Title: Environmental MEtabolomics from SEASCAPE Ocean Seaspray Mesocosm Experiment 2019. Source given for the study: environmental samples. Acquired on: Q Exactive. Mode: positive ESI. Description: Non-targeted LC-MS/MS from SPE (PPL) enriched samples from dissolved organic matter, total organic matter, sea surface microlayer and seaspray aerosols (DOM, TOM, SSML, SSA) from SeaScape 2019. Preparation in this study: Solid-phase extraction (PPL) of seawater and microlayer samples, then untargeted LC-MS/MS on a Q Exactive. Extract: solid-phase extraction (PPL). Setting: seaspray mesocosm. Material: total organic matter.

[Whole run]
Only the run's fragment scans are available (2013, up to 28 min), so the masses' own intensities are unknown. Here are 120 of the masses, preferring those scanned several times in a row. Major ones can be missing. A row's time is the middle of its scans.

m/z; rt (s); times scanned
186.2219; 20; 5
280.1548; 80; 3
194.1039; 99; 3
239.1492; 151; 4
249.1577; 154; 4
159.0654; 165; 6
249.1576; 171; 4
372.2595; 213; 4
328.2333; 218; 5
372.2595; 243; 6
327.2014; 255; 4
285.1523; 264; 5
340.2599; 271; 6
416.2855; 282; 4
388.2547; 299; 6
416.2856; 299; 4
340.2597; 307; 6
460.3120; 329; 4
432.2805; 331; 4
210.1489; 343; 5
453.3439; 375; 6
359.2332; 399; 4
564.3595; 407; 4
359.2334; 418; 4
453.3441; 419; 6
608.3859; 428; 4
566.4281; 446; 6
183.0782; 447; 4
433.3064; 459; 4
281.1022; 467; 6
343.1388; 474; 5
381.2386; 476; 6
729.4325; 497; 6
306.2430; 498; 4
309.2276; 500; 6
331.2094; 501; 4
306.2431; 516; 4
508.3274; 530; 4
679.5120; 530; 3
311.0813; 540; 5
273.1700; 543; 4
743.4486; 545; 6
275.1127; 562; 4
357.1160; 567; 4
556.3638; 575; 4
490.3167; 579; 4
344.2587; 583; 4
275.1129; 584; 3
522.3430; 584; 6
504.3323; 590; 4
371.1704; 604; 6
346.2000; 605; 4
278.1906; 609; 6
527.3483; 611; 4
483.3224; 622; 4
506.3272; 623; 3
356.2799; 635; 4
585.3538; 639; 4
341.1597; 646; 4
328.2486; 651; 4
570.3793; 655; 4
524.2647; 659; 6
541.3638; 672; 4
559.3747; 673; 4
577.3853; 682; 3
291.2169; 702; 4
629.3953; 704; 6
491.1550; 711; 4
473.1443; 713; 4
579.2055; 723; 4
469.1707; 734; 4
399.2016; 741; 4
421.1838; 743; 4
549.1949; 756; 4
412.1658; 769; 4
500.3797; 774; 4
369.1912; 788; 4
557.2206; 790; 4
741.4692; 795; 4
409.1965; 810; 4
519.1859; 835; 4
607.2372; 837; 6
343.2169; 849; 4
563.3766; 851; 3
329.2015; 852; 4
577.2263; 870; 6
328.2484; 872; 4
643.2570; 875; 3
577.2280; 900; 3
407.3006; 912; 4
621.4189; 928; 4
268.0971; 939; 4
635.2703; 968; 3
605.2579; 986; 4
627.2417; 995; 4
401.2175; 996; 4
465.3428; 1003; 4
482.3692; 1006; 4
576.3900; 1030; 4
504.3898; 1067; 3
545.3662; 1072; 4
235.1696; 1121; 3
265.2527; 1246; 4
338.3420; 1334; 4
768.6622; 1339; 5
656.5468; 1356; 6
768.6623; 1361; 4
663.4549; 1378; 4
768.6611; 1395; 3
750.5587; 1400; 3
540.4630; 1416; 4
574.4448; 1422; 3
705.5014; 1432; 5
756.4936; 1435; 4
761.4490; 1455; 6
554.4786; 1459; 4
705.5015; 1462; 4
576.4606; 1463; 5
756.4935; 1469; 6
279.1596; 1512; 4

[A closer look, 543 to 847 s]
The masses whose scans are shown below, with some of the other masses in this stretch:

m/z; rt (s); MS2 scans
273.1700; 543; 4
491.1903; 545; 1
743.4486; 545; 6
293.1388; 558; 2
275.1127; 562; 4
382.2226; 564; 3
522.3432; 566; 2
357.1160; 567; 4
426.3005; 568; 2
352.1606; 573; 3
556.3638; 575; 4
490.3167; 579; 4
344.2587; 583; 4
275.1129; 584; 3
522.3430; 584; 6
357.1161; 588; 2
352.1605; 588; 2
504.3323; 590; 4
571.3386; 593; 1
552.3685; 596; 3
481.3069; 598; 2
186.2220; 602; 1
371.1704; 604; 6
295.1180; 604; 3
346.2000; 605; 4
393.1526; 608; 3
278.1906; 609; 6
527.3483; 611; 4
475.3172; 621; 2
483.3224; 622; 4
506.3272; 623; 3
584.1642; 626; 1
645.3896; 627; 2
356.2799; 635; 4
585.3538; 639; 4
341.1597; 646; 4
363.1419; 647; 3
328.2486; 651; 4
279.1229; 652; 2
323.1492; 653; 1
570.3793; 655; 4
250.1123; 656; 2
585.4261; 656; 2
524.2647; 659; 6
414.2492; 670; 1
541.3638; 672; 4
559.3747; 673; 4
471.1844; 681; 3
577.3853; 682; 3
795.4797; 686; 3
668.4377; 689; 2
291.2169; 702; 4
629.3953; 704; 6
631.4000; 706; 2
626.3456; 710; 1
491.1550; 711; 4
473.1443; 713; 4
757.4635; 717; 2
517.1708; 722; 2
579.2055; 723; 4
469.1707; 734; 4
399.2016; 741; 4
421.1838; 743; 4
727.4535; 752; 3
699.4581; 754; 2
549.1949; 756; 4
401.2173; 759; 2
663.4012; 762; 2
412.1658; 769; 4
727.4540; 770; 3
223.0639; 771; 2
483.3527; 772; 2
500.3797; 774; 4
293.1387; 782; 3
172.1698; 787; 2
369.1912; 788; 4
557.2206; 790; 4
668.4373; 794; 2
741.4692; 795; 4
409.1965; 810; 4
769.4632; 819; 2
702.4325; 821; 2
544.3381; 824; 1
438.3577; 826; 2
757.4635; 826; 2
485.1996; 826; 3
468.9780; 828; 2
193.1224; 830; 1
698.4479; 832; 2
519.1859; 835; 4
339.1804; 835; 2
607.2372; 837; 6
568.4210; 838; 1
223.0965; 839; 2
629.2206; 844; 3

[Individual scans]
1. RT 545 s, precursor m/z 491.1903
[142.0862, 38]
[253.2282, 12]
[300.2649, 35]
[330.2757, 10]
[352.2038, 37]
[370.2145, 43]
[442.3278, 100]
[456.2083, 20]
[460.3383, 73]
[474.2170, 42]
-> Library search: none. No formula scored well. Small ions: 142.0862 C7H12NO2+.

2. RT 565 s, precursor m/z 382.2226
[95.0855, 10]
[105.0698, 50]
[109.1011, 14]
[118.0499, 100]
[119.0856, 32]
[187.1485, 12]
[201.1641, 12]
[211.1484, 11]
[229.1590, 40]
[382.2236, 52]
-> Ion C20H32NO6+, likely [M+H]+ of C20H31NO6; structure open.
Assigned peaks: 382.2236: C20H32NO6+ (precursor); 229.1590: C16H21O+; 201.1641: C15H21+; 187.1485: C14H19+; 119.0856: C9H11+; 118.0499: C4H8NO3+; 109.1011: C8H13+; 105.0698: C8H9+; 95.0855: C7H11+

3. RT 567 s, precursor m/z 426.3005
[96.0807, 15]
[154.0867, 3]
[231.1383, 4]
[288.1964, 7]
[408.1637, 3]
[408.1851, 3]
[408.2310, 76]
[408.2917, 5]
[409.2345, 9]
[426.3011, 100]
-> Tentative composition C27H40NO3+.

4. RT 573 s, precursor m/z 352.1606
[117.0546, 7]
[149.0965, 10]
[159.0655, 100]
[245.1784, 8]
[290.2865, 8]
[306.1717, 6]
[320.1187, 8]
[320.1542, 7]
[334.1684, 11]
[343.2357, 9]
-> Tentative composition C14H26NO9+.
Assigned peaks: 159.0655: C7H11O4+; 149.0965: C10H13O+; 117.0546: C5H9O3+

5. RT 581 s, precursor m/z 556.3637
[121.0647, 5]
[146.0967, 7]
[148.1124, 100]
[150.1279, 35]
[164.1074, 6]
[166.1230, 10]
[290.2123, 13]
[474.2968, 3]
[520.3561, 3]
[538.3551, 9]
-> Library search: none. No formula scored well. Small ions: 166.1230 C10H16NO+, 164.1074 C10H14NO+, 150.1279 C10H16N+, 148.1124 C10H14N+, 146.0967 C10H12N+.

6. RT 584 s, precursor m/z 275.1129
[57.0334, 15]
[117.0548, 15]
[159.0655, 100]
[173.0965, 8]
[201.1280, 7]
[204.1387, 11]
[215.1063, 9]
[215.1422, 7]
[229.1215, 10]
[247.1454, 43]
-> Tentative composition C12H19O7+.
Assigned peaks: 159.0655: C7H11O4+; 117.0548: C5H9O3+; 57.0334: C3H5O+
Chance of each structure for C12H18O7 [M+H]+: 2,3-diacetyloxypropyl 4-oxopentanoate, CC(=O)CCC(=O)OCC(COC(C)=O)OC(C)=O: 9%; CC(=O)CCC(=O)OC(COC(C)=O)COC(C)=O (in silico): 8%; not listed: 83%

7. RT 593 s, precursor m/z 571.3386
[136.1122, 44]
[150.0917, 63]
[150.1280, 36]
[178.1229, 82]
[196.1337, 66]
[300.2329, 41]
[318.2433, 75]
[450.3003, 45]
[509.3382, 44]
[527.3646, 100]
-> Ion C32H47N2O7+, likely [M+H]+ of C32H46N2O7; structure open. This scan alone may not settle the call.
Assigned peaks: 509.3382: C31H45N2O4+ (CH2O3 lost); 450.3003: C29H40NO3+; 318.2433: C20H32NO2+; 300.2329: C20H30NO+; 196.1337: C11H18NO2+; 178.1229: C11H16NO+; 150.1280: C10H16N+; 150.0917: C9H12NO+; 136.1122: C9H14N+

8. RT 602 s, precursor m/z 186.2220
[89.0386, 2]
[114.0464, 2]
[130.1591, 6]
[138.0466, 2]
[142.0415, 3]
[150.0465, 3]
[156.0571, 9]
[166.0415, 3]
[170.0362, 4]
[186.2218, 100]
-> The ion is C12H28N+.

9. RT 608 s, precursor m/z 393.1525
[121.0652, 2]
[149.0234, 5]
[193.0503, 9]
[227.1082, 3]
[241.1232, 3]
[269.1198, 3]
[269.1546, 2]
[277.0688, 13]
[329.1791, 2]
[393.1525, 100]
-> Ion C18H26NaO8+, likely [M+Na]+ of C18H26O8; structure open. Likely class: Benzene and substituted derivatives. This scan alone may not settle the call.
Assigned peaks: 393.1525: C18H26NaO8+ (precursor); 277.0688: C12H14NaO6+; 241.1232: C16H17O2+; 193.0503: C10H9O4+; 149.0234: C8H5O3+; 121.0652: C8H9O+

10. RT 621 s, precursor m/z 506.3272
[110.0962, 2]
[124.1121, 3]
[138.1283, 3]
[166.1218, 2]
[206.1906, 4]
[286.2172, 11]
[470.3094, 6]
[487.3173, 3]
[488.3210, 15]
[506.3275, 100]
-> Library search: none. No formula scored well. Small ions: 138.1283 C9H16N+, 124.1121 C8H14N+, 110.0962 C7H12N+.

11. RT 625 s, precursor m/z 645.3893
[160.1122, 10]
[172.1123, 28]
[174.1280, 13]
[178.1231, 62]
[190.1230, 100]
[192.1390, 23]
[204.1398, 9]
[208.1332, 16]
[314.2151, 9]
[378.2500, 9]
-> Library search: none. No formula scored well. Small ions: 174.1280 C12H16N+, 172.1123 C12H14N+, 160.1122 C11H14N+.

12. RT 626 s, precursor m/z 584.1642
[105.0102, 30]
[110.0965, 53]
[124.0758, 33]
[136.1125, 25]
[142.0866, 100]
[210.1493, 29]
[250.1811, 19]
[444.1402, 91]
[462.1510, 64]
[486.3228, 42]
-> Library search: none. No formula scored well. Small ions: 142.0866 C7H12NO2+, 136.1125 C9H14N+, 124.0758 C7H10NO+, 110.0965 C7H12N+.

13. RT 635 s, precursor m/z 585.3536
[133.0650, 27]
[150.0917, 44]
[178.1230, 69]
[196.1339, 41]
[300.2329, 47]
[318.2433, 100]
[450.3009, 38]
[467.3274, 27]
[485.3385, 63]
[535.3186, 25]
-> Ion C33H49N2O7+, likely [M+H]+ of C33H48N2O7; structure open. This scan alone may not settle the call.
Assigned peaks: 535.3186: C32H43N2O5+; 485.3385: C29H45N2O4+; 467.3274: C29H43N2O3+; 450.3009: C29H40NO3+; 318.2433: C20H32NO2+; 300.2329: C20H30NO+; 196.1339: C11H18NO2+; 178.1230: C11H16NO+; 150.0917: C9H12NO+; 133.0650: C9H9O+

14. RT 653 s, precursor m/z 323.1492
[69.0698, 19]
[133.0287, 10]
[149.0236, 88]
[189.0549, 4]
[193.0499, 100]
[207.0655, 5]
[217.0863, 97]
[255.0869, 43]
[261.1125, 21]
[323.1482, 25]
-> Ion C17H23O6+, likely [M+H]+ of C17H22O6; structure open. Likely class: Benzene and substituted derivatives.
Assigned peaks: 323.1482: C17H23O6+ (precursor); 261.1125: C15H17O4+ (C2H6O2 lost); 255.0869: C12H15O6+ (C5H8 lost); 217.0863: C13H13O3+; 207.0655: C11H11O4+; 193.0499: C10H9O4+; 149.0236: C8H5O3+; 133.0287: C8H5O2+; 69.0698: C5H9+

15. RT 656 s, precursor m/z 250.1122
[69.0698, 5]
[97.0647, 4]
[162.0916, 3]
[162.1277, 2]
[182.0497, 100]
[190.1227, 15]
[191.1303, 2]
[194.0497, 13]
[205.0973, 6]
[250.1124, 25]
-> Likely N-(3-methylbut-2-enyl)-2-methylsulfanyl-7H-purin-6-amine, CSc1nc(NCC=C(C)C)c2[nH]cnc2n1 (C11H15N5S, [M+H]+). Likely class: Imidazopyrimidines.
Assigned peaks: 250.1124: C11H16N5S+ (precursor); 194.0497: C7H8N5S+ (C4H8 lost); 182.0497: C6H8N5S+ (C5H8 lost); 69.0698: C5H9+
Chance of each structure for C11H15N5S [M+H]+: N-(3-methylbut-2-enyl)-2-methylsulfanyl-7H-purin-6-amine, CSc1nc(NCC=C(C)C)c2[nH]cnc2n1: 75%; not listed: 25%

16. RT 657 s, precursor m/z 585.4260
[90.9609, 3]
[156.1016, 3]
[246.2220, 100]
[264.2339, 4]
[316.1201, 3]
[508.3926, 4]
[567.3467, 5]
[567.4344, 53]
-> The ion is C35H57N2O5+. This scan alone may not settle the call.
Assigned peaks: 246.2220: C17H28N+

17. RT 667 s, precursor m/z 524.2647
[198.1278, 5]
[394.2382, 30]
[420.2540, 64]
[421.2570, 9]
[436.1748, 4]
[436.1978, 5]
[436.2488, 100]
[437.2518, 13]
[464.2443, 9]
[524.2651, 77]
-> Tentative composition C30H38NO7+.
Assigned peaks: 524.2651: C30H38NO7+ (precursor); 464.2443: C28H34NO5+ (C2H4O2 lost); 436.2488: C27H34NO4+ (C3H4O3 lost); 436.1748: C25H26NO6+ (C5H12O lost); 420.2540: C27H34NO3+; 394.2382: C25H32NO3+; 198.1278: C14H16N+

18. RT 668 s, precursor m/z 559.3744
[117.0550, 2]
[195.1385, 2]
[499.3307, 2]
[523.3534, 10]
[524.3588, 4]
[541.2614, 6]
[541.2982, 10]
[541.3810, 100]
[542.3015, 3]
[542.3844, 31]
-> Tentative composition C32H51N2O6+. This scan alone may not settle the call.

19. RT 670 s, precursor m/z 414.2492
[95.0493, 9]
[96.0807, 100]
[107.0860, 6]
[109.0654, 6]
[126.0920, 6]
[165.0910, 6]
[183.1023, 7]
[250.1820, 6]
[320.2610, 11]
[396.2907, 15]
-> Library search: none. Ranked ion formulas (unconfirmed): C21H36NO7+ 0.69. If C21H36NO7+: fragment formulas: 183.1023 C10H15O3+, 165.0910 C10H13O2+, 109.0654 C7H9O+, 107.0860 C8H11+, 95.0493 C6H7O+.

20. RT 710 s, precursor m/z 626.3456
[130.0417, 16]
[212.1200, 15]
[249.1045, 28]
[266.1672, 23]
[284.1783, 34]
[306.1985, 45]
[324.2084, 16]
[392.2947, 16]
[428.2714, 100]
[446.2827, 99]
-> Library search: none. Ranked ion formulas (unconfirmed): C32H53NO9P+ 0.77. If C32H53NO9P+: assigned ions: 446.2827 C26H41NO3P+, 392.2947 C27H38NO+. Neutral losses: C6H12O6 to 446.2827.

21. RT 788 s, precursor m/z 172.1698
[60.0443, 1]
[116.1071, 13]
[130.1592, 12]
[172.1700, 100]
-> Likely N,N-Dibutylacetamide, CCCCN(CCCC)C(C)=O (C10H21NO, [M+H]+).
Assigned peaks: 172.1700: C10H22NO+ (precursor); 130.1592: C8H20N+ (C2H2O lost); 116.1071: C6H14NO+ (C4H8 lost); 60.0443: C2H6NO+
Chance of each structure for C10H21NO [M+H]+: N,N-Dibutylacetamide, CCCCN(CCCC)C(C)=O: 71%; not listed: 29%

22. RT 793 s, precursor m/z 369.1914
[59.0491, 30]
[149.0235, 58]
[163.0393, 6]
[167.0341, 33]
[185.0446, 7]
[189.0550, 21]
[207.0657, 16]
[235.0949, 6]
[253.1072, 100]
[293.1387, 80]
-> Ion C19H29O7+, likely [M+H]+ of C19H28O7; structure open.
Assigned peaks: 293.1387: C16H21O5+ (C3H8O2 lost); 253.1072: C13H17O5+; 207.0657: C11H11O4+; 189.0550: C11H9O3+; 185.0446: C8H9O5+; 167.0341: C8H7O4+; 163.0393: C9H7O3+; 149.0235: C8H5O3+; 59.0491: C3H7O+

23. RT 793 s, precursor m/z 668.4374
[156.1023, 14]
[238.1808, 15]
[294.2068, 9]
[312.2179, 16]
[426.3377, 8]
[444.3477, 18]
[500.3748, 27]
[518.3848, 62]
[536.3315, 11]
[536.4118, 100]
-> Tentative composition C36H62NO10+. This scan alone may not settle the call.
Assigned peaks: 536.4118: C35H54NO3+; 518.3848: C31H52NO5+; 500.3748: C31H50NO4+; 444.3477: C28H46NO3+; 426.3377: C28H44NO2+; 312.2179: C17H30NO4+; 294.2068: C17H28NO3+; 238.1808: C14H24NO2+; 156.1023: C8H14NO2+

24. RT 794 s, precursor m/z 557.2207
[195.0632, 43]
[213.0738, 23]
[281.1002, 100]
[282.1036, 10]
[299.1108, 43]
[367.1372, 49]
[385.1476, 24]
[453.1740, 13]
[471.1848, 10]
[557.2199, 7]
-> Likely CC(O)CC(=O)OC(C)CC(=O)OC(C)CC(=O)OC(C)CC(=O)OC(C)CC(=O)OC(C)CC(=O)O (C24H38O13, [M+Na]+). Likely class: Carboxylic acids and derivatives.
Assigned peaks: 557.2199: C24H38NaO13+ (precursor); 453.1740: C20H30NaO10+; 385.1476: C16H26NaO9+; 367.1372: C16H24NaO8+; 299.1108: C12H20NaO7+; 281.1002: C12H18NaO6+; 213.0738: C8H14NaO5+; 195.0632: C8H12NaO4+
Chance of each structure for C24H38O13 [M+Na]+: CC(O)CC(=O)OC(C)CC(=O)OC(C)CC(=O)OC(C)CC(=O)OC(C)CC(=O)OC(C)CC(=O)O: 79%; not listed: 21%

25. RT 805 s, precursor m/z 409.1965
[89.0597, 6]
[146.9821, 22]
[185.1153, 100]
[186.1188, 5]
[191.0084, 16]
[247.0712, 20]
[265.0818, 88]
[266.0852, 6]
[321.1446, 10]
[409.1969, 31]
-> [M+Na]+ of C16H35O8P; best candidate, uncertain: bis[2-(2-butoxyethoxy)ethyl] hydrogen phosphate, CCCCOCCOCCOP(=O)(O)OCCOCCOCCCC. Likely class: Organic phosphoric acids and derivatives.
Assigned peaks: 409.1969: C16H35NaO8P+ (precursor); 321.1446: C12H27NaO6P+ (C4H8O2 lost); 265.0818: C8H19NaO6P+; 247.0712: C8H17NaO5P+; 191.0084: C4H9NaO5P+; 185.1153: C8H18NaO3+; 146.9821: C2H5NaO4P+; 89.0597: C4H9O2+
Chance of each structure for C16H35O8P [M+Na]+: bis[2-(2-butoxyethoxy)ethyl] hydrogen phosphate, CCCCOCCOCCOP(=O)(O)OCCOCCOCCCC: 69%; not listed: 31%

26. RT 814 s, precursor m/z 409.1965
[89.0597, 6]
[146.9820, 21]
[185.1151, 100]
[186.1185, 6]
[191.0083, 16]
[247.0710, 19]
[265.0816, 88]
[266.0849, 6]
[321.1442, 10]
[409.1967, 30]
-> [M+Na]+ of C16H35O8P; best candidate, uncertain: bis[2-(2-butoxyethoxy)ethyl] hydrogen phosphate, CCCCOCCOCCOP(=O)(O)OCCOCCOCCCC. Likely class: Organic phosphoric acids and derivatives.
Assigned peaks: 409.1967: C16H35NaO8P+ (precursor); 321.1442: C12H27NaO6P+ (C4H8O2 lost); 265.0816: C8H19NaO6P+; 247.0710: C8H17NaO5P+; 191.0083: C4H9NaO5P+; 185.1151: C8H18NaO3+; 146.9820: C2H5NaO4P+; 89.0597: C4H9O2+
Chance of each structure for C16H35O8P [M+Na]+: bis[2-(2-butoxyethoxy)ethyl] hydrogen phosphate, CCCCOCCOCCOP(=O)(O)OCCOCCOCCCC: 69%; not listed: 31%

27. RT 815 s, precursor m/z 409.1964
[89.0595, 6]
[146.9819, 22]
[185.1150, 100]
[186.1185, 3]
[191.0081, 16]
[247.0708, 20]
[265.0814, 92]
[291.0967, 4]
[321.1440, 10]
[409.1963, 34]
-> [M+Na]+ of C16H35O8P; best candidate, uncertain: bis[2-(2-butoxyethoxy)ethyl] hydrogen phosphate, CCCCOCCOCCOP(=O)(O)OCCOCCOCCCC. Likely class: Organic phosphoric acids and derivatives.
Assigned peaks: 409.1963: C16H35NaO8P+ (precursor); 321.1440: C12H27NaO6P+ (C4H8O2 lost); 265.0814: C8H19NaO6P+; 247.0708: C8H17NaO5P+; 191.0081: C4H9NaO5P+; 185.1150: C8H18NaO3+; 146.9819: C2H5NaO4P+; 89.0595: C4H9O2+
Chance of each structure for C16H35O8P [M+Na]+: bis[2-(2-butoxyethoxy)ethyl] hydrogen phosphate, CCCCOCCOCCOP(=O)(O)OCCOCCOCCCC: 69%; not listed: 31%

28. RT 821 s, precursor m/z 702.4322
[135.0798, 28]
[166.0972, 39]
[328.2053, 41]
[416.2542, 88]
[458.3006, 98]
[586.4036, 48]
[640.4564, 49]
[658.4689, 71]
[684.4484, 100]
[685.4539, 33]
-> Tentative composition C38H60N3O9+. This scan alone may not settle the call.

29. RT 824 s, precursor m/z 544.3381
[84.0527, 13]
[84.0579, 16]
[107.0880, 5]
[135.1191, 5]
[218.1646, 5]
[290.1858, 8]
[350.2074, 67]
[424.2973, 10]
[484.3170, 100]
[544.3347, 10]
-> Tentative composition C30H46N3O6+.
Assigned peaks: 544.3347: C30H46N3O6+ (precursor); 484.3170: C28H42N3O4+ (C2H4O2 lost); 350.2074: C18H28N3O4+; 290.1858: C16H24N3O2+; 218.1646: C13H20N3+

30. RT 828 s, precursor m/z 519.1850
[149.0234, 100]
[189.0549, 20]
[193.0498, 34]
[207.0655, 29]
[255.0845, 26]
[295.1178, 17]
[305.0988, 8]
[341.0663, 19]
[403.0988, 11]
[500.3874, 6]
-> Tentative composition C26H31O11+.
Assigned peaks: 341.0663: C18H13O7+; 295.1178: C15H19O6+; 207.0655: C11H11O4+; 193.0498: C10H9O4+; 189.0549: C11H9O3+; 149.0234: C8H5O3+

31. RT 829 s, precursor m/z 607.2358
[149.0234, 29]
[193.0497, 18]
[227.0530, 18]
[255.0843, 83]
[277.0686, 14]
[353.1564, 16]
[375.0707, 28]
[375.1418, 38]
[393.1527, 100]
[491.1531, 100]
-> Ion C28H40NaO13+, likely [M+Na]+ of C28H40O13; structure open.
Assigned peaks: 491.1531: C22H28NaO11+; 393.1527: C18H26NaO8+; 375.1418: C18H24NaO7+; 353.1564: C16H26NaO7+; 277.0686: C12H14NaO6+; 255.0843: C10H16NaO6+; 227.0530: C8H12NaO6+; 193.0497: C10H9O4+; 149.0234: C8H5O3+

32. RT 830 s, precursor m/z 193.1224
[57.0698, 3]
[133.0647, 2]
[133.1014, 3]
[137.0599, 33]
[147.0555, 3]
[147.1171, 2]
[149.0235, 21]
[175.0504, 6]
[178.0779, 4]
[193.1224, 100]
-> Ion C12H17O2+, likely [M+H]+ of C12H16O2; structure open.
Assigned peaks: 193.1224: C12H17O2+ (precursor); 147.1171: C11H15+ (CH2O2 lost); 137.0599: C8H9O2+ (C4H8 lost); 133.1014: C10H13+ (C2H4O2 lost); 133.0647: C9H9O+ (C3H8O lost); 57.0698: C4H9+

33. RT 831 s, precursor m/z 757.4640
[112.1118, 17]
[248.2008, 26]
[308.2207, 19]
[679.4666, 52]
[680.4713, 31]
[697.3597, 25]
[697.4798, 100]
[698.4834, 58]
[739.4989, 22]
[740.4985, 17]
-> Tentative composition C42H65N2O10+. This scan alone may not settle the call.
Assigned peaks: 679.4666: C41H63N2O6+ (CH2O4 lost); 248.2008: C16H26NO+; 112.1118: C7H14N+

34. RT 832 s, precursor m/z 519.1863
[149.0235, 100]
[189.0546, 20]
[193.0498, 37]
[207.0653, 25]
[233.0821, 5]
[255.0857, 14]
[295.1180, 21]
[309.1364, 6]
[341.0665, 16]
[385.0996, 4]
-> Tentative composition C26H31O11+.
Assigned peaks: 341.0665: C18H13O7+; 295.1180: C15H19O6+; 255.0857: C12H15O6+; 207.0653: C11H11O4+; 193.0498: C10H9O4+; 189.0546: C11H9O3+; 149.0235: C8H5O3+

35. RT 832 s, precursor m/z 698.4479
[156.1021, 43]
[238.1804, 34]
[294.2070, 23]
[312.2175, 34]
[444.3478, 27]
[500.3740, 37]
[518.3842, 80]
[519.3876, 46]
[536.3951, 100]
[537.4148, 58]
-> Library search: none. No formula scored well. Neutral losses: C6H10O5 to 536.3951, C6H12O6 to 518.3842. Small ions: 156.1021 C8H14NO2+.

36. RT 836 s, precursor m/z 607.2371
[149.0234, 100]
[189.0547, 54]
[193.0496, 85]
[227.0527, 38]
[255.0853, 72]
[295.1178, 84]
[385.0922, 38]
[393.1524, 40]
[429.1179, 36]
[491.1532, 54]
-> Tentative composition C28H40NaO13+. This scan alone may not settle the call.
Assigned peaks: 491.1532: C22H28NaO11+; 393.1524: C18H26NaO8+; 295.1178: C15H19O6+; 227.0527: C8H12NaO6+; 193.0496: C10H9O4+; 189.0547: C11H9O3+; 149.0234: C8H5O3+

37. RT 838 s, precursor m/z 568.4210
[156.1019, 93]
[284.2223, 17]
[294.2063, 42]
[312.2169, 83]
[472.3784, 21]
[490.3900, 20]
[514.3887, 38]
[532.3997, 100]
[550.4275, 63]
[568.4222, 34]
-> Ion C32H58NO7+, likely [M+H]+ of C32H57NO7; structure open.
Assigned peaks: 568.4222: C32H58NO7+ (precursor); 532.3997: C32H54NO5+ (2 H2O lost); 514.3887: C32H52NO4+ (3 H2O lost); 490.3900: C30H52NO4+ (C2H6O3 lost); 472.3784: C30H50NO3+; 312.2169: C17H30NO4+; 294.2063: C17H28NO3+; 284.2223: C16H30NO3+; 156.1019: C8H14NO2+

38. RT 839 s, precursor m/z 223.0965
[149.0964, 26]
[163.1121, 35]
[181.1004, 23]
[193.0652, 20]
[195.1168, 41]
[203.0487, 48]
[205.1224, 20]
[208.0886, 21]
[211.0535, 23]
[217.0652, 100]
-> The ion is C12H15O4+. This scan alone may not settle the call.

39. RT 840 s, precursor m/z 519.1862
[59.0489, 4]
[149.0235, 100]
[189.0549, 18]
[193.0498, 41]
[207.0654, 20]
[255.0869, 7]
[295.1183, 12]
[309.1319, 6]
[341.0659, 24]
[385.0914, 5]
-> Tentative composition C26H31O11+.
Assigned peaks: 385.0914: C20H17O8+; 341.0659: C18H13O7+; 295.1183: C15H19O6+; 255.0869: C12H15O6+; 207.0654: C11H11O4+; 193.0498: C10H9O4+; 189.0549: C11H9O3+; 149.0235: C8H5O3+

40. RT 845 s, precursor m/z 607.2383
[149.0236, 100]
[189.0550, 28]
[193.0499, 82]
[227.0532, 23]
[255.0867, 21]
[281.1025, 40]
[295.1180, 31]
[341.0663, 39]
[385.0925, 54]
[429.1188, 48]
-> Tentative composition C28H40NaO13+. This scan alone may not settle the call.
Assigned peaks: 295.1180: C15H19O6+; 281.1025: C14H17O6+; 255.0867: C12H15O6+; 227.0532: C8H12NaO6+; 193.0499: C10H9O4+; 189.0550: C11H9O3+; 149.0236: C8H5O3+

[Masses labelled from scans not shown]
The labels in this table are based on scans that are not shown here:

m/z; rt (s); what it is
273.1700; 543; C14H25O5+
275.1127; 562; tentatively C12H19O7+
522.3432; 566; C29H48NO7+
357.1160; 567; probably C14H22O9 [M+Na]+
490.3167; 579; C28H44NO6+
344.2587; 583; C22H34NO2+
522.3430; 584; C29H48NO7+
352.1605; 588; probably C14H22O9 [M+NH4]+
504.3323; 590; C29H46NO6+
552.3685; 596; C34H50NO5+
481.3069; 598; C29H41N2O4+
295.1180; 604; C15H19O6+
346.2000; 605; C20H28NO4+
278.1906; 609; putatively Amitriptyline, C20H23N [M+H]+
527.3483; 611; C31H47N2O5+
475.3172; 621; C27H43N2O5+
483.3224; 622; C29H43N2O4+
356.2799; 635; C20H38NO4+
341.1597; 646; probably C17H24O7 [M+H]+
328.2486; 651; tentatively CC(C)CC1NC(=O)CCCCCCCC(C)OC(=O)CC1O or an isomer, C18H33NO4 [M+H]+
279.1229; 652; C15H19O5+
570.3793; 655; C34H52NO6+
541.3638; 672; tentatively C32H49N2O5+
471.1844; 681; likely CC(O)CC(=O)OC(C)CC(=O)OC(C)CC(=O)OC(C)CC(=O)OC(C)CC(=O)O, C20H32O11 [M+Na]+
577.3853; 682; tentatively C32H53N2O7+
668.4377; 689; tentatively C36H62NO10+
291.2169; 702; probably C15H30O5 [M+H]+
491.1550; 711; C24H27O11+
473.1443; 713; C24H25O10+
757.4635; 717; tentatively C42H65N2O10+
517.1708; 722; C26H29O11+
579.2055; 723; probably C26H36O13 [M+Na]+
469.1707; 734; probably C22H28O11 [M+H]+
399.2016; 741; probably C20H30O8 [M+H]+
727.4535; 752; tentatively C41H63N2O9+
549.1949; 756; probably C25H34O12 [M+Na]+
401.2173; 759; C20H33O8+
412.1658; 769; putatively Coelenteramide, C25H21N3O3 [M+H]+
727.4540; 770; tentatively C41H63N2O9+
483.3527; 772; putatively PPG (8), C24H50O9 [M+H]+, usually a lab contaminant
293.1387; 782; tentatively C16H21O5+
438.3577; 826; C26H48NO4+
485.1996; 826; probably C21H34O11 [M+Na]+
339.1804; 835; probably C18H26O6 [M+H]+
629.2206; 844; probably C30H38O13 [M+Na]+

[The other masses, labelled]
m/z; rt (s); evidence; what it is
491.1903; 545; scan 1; unlabelled
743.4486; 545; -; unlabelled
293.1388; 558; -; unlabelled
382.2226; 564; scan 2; probably C20H31NO6 [M+H]+
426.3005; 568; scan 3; tentatively C27H40NO3+
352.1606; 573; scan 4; tentatively C14H26NO9+
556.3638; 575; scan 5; unlabelled
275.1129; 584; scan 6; tentatively C12H19O7+
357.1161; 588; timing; probably [M+Na]+ of the molecule that gives 352.1605 (C14H22O9)
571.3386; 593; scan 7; probably C32H46N2O7 [M+H]+
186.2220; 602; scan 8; probably C12H28N+
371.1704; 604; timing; probably [M+H]+ of the molecule that gives 393.1526 (C18H26O8)
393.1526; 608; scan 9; probably C18H26O8 [M+Na]+
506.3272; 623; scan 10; unlabelled
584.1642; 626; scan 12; unlabelled
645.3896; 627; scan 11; unlabelled
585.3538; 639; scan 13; probably C33H48N2O7 [M+H]+
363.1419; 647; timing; probably [M+Na]+ of the molecule that gives 341.1597 (C17H24O7)
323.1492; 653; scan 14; probably C17H22O6 [M+H]+
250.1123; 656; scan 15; likely N-(3-methylbut-2-enyl)-2-methylsulfanyl-7H-purin-6-amine, C11H15N5S [M+H]+
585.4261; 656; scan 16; probably C35H57N2O5+
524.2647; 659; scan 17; tentatively C30H38NO7+
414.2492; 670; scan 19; unlabelled
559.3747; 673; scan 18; tentatively C32H51N2O6+
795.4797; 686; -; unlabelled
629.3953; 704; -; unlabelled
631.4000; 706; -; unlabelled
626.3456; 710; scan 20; unlabelled
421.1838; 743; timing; probably [M+Na]+ of the molecule that gives 399.2016 (C20H30O8)
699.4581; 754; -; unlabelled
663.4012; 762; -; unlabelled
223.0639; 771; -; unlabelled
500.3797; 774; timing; probably [M+NH4]+ of the molecule that gives 483.3527 (putatively PPG (8)), usually a lab contaminant
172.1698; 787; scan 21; likely N,N-Dibutylacetamide, C10H21NO [M+H]+, usually a lab contaminant
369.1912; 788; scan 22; probably C19H28O7 [M+H]+
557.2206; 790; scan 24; likely CC(O)CC(=O)OC(C)CC(=O)OC(C)CC(=O)OC(C)CC(=O)OC(C)CC(=O)OC(C)CC(=O)O, C24H38O13 [M+Na]+, usually a lab contaminant
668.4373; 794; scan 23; tentatively C36H62NO10+
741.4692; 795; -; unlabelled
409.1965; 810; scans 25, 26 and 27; tentatively bis[2-(2-butoxyethoxy)ethyl] hydrogen phosphate, C16H35O8P [M+Na]+, usually a lab contaminant
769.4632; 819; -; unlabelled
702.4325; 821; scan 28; tentatively C38H60N3O9+
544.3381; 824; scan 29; tentatively C30H46N3O6+
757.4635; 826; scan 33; tentatively C42H65N2O10+
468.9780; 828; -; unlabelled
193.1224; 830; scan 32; probably C12H16O2 [M+H]+
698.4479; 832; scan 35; unlabelled
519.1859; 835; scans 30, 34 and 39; tentatively C26H31O11+
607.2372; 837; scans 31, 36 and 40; probably C28H40O13 [M+Na]+
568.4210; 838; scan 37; probably C32H57NO7 [M+H]+
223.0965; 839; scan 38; probably C12H15O4+

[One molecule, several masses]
- At 588 s, 2 masses probably come from one molecule, C14H22O9: 352.1605 [M+NH4]+ and 357.1161 [M+Na]+.
- At 608 s, 2 masses probably come from one molecule, C18H26O8: 393.1526 [M+Na]+ and 371.1704 [M+H]+.
- At 646 s, 2 masses probably come from one molecule, C17H24O7: 341.1597 [M+H]+ and 363.1419 [M+Na]+.
- At 741 s, 2 masses probably come from one molecule, C20H30O8: 399.2016 [M+H]+ and 421.1838 [M+Na]+.
- At 772 s, 2 masses probably come from one molecule, putatively PPG (8) (C24H50O9), usually a lab contaminant: 483.3527 [M+H]+ and 500.3797 [M+NH4]+.